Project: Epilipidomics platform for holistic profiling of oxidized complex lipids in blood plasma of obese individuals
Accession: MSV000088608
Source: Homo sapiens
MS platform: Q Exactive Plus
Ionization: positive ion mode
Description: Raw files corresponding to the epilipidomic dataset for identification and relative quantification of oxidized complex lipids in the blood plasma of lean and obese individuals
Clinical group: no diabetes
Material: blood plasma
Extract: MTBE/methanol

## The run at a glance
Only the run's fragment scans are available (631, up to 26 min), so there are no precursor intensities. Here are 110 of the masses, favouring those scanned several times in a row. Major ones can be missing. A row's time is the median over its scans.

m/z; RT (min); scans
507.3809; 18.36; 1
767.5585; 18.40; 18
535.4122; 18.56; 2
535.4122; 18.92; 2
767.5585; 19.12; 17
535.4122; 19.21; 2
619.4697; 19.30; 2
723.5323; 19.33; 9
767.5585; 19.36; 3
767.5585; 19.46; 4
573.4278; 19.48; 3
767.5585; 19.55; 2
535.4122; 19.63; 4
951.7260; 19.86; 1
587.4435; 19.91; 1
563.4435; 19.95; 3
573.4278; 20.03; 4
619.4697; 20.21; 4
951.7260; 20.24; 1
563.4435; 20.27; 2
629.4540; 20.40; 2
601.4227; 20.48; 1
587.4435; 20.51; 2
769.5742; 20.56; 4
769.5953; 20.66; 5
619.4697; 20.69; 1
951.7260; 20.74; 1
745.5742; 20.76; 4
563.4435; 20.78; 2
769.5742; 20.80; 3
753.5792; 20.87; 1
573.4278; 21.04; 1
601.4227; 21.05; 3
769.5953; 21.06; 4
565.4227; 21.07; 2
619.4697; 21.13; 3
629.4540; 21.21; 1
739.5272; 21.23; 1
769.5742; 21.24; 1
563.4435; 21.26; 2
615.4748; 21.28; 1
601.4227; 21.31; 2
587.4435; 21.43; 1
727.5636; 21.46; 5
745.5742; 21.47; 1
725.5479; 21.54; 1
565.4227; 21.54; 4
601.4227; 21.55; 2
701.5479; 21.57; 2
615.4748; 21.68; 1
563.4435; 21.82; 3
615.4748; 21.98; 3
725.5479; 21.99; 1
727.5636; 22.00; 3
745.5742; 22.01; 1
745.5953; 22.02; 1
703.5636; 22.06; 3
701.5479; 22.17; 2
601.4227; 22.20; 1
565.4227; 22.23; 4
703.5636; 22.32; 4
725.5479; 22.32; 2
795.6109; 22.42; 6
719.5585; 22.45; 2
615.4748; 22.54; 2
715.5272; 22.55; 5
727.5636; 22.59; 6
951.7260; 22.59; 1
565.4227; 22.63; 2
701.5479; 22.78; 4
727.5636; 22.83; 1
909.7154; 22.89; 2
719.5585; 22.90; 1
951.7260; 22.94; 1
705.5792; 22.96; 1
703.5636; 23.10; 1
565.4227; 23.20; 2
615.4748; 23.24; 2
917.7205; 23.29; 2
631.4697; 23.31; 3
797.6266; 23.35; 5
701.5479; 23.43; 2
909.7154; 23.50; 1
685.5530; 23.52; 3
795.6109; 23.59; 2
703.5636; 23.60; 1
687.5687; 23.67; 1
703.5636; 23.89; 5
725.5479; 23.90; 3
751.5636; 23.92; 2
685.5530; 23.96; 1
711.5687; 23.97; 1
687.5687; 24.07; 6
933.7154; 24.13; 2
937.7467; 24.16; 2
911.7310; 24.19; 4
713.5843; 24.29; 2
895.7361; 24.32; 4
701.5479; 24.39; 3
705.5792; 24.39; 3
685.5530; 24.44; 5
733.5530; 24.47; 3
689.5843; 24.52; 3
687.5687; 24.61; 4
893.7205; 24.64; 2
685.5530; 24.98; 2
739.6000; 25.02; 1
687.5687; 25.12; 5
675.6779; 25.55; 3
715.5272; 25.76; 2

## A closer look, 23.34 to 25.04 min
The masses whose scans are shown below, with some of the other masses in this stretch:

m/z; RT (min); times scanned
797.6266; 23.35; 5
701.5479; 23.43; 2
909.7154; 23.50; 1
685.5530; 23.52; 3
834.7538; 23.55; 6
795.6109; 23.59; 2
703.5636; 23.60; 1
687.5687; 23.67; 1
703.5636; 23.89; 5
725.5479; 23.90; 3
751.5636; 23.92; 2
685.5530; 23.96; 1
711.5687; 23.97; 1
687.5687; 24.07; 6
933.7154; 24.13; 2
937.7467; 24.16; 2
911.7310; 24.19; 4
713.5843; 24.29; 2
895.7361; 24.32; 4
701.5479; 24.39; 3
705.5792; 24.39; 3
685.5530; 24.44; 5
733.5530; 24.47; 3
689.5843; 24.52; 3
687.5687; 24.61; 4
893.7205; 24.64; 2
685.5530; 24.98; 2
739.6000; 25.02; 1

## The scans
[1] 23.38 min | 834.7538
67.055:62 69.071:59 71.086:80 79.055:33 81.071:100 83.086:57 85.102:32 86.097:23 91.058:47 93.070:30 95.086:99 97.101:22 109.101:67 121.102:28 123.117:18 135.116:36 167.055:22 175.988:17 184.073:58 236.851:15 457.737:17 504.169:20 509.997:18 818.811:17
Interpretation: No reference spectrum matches. Formula: undetermined. By mass alone: 123.117 C9H15+, 121.102 C9H13+, 109.101 C8H13+, 97.101 C7H13+, 95.086 C7H11+, 93.070 C7H9+, 86.097 C5H12N+, 85.102 C6H13+, 83.086 C6H11+, 81.071 C6H9+, 79.055 C6H7+, 69.071 C5H9+, 67.055 C5H7+.

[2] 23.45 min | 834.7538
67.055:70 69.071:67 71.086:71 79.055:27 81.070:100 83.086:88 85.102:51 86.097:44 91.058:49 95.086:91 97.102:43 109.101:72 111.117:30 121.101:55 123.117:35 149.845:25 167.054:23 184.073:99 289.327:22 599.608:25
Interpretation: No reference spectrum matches. Formula: undetermined. By mass alone: 123.117 C9H15+, 121.101 C9H13+, 111.117 C8H15+, 109.101 C8H13+, 97.102 C7H13+, 95.086 C7H11+, 86.097 C5H12N+, 85.102 C6H13+, 83.086 C6H11+, 81.070 C6H9+, 79.055 C6H7+, 71.086 C5H11+, 69.071 C5H9+.

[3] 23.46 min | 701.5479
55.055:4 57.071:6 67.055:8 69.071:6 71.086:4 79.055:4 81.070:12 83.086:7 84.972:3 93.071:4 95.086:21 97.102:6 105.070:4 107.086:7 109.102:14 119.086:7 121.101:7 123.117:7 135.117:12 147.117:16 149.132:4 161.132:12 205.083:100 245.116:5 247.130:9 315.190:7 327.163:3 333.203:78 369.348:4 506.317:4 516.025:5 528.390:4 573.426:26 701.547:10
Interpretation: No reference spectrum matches. Formula: undetermined. By mass alone: 123.117 C9H15+, 119.086 C9H11+, 109.102 C8H13+, 107.086 C8H11+, 97.102 C7H13+, 95.086 C7H11+, 83.086 C6H11+, 81.070 C6H9+, 69.071 C5H9+, 67.055 C5H7+.

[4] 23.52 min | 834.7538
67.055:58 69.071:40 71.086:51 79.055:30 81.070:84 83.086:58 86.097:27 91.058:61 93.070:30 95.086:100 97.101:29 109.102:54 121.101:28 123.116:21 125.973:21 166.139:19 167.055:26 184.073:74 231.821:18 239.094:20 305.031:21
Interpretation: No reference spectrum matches. Formula: undetermined. By mass alone: 109.102 C8H13+, 97.101 C7H13+, 95.086 C7H11+, 93.070 C7H9+, 86.097 C5H12N+, 83.086 C6H11+, 81.070 C6H9+, 79.055 C6H7+, 71.086 C5H11+, 67.055 C5H7+.

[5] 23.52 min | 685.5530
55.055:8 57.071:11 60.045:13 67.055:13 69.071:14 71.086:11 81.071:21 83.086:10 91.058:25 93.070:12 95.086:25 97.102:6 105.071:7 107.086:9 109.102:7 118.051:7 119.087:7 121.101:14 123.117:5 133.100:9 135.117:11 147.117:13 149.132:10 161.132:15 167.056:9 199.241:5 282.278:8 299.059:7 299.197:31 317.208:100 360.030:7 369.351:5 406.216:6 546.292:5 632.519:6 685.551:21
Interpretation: Ion formula probably C45H74NaO3+. (p = 0.80).
Annotated peaks:
  685.551: C45H74NaO3+ precursor
  161.132: C12H17+
  149.132: C11H17+
  147.117: C11H15+
  135.117: C10H15+
  123.117: C9H15+
  121.101: C9H13+
  119.087: C9H11+
  109.102: C8H13+
  107.086: C8H11+
  105.071: C8H9+
  97.102: C7H13+
  95.086: C7H11+
  93.070: C7H9+
  83.086: C6H11+
  81.071: C6H9+
  71.086: C5H11+
  69.071: C5H9+
  67.055: C5H7+
  57.071: C4H9+
  55.055: C4H7+

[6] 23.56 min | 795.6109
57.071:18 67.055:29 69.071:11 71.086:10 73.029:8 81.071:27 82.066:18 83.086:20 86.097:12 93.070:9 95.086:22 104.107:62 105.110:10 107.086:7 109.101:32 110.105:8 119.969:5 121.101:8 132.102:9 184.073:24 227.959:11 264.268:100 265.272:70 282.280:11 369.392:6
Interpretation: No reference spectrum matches. Formula: undetermined. By mass alone: 132.102 C6H14NO2+, 109.101 C8H13+, 107.086 C8H11+, 104.107 C5H14NO+, 95.086 C7H11+, 93.070 C7H9+, 86.097 C5H12N+, 83.086 C6H11+, 82.066 C5H8N+, 81.071 C6H9+, 73.029 C3H5O2+, 69.071 C5H9+.

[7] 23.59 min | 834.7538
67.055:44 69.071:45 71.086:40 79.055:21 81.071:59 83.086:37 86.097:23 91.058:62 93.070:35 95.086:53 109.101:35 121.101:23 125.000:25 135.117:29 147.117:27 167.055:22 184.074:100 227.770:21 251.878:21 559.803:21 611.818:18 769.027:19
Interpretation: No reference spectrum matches. Formula: undetermined. By mass alone: 135.117 C10H15+, 109.101 C8H13+, 95.086 C7H11+, 93.070 C7H9+, 83.086 C6H11+, 81.071 C6H9+, 79.055 C6H7+, 71.086 C5H11+, 67.055 C5H7+.

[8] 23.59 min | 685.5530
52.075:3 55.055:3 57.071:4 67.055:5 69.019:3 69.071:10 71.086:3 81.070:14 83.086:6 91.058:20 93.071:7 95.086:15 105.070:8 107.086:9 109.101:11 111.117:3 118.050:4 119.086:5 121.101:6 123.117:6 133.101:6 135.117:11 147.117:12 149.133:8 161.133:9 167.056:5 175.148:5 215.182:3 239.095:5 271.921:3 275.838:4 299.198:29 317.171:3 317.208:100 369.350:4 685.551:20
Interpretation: Ion formula probably C45H74NaO3+.

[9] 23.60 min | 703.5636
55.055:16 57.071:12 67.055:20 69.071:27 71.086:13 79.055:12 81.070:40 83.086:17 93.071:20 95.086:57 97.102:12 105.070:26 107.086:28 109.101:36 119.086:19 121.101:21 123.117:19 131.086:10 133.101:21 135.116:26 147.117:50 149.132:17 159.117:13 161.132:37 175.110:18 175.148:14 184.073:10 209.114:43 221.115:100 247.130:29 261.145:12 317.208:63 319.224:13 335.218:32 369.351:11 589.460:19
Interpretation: Ion formula probably C45H76NaO4+. Another ion of the same compound would help confirm this. (p = 0.66).
Annotated peaks:
  175.148: C13H19+
  175.110: C10H16NaO+
  161.132: C12H17+
  159.117: C12H15+
  149.132: C11H17+
  147.117: C11H15+
  135.116: C10H15+
  133.101: C10H13+
  131.086: C10H11+
  123.117: C9H15+
  121.101: C9H13+
  119.086: C9H11+
  109.101: C8H13+
  107.086: C8H11+
  105.070: C8H9+
  97.102: C7H13+
  95.086: C7H11+
  93.071: C7H9+
  83.086: C6H11+
  81.070: C6H9+
  79.055: C6H7+
  71.086: C5H11+
  69.071: C5H9+
  67.055: C5H7+
  57.071: C4H9+
  55.055: C4H7+

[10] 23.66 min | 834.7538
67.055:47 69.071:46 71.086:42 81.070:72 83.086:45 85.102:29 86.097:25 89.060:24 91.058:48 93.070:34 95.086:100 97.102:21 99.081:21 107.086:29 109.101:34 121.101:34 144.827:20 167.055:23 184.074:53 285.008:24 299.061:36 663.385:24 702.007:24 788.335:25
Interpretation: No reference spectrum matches. Formula: undetermined. By mass alone: 121.101 C9H13+, 109.101 C8H13+, 107.086 C8H11+, 99.081 C6H11O+, 97.102 C7H13+, 95.086 C7H11+, 93.070 C7H9+, 89.060 C4H9O2+, 86.097 C5H12N+, 85.102 C6H13+, 83.086 C6H11+, 81.070 C6H9+, 71.086 C5H11+, 69.071 C5H9+, 67.055 C5H7+.

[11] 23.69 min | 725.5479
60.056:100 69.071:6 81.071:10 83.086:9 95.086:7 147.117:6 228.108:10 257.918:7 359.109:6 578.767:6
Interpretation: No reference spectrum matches. Formula: undetermined. By mass alone: 83.086 C6H11+, 81.071 C6H9+.

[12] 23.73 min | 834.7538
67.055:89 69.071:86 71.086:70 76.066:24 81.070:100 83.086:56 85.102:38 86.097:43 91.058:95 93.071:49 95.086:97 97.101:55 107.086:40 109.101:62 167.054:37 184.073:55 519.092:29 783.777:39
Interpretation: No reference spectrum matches. Formula: undetermined. By mass alone: 109.101 C8H13+, 107.086 C8H11+, 97.101 C7H13+, 95.086 C7H11+, 93.071 C7H9+, 86.097 C5H12N+, 85.102 C6H13+, 83.086 C6H11+, 81.070 C6H9+, 71.086 C5H11+.

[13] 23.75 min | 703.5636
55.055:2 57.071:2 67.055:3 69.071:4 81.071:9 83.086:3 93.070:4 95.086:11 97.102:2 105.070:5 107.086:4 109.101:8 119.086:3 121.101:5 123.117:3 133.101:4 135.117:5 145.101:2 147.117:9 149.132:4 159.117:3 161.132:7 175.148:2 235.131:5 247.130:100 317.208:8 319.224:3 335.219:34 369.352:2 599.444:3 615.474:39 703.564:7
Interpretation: Ion formula probably C45H76NaO4+.

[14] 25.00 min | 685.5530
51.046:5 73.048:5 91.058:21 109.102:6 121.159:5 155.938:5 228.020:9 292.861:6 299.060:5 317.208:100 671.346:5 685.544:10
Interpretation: Ion formula probably C45H74NaO3+. This scan alone may not settle the call.

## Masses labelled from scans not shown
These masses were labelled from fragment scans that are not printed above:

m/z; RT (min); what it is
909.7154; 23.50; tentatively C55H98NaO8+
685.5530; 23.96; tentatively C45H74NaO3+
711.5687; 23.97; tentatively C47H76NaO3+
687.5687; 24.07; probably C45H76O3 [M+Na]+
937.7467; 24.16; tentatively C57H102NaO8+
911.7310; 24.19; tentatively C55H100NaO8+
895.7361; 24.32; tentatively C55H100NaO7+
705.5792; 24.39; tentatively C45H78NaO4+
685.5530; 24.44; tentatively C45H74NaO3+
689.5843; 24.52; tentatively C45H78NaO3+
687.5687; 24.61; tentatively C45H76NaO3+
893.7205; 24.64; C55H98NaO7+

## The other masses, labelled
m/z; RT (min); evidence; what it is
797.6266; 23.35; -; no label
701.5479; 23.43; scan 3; no label
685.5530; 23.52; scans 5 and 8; tentatively C45H74NaO3+
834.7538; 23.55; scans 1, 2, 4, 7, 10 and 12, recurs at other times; no label (perhaps background, or a peak's tail)
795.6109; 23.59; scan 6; no label
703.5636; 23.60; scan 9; tentatively C45H76NaO4+
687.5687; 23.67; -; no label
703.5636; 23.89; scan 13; tentatively C45H76NaO4+
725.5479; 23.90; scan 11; no label
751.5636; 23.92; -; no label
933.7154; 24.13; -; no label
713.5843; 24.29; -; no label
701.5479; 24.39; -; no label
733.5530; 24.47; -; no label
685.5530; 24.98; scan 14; tentatively C45H74NaO3+
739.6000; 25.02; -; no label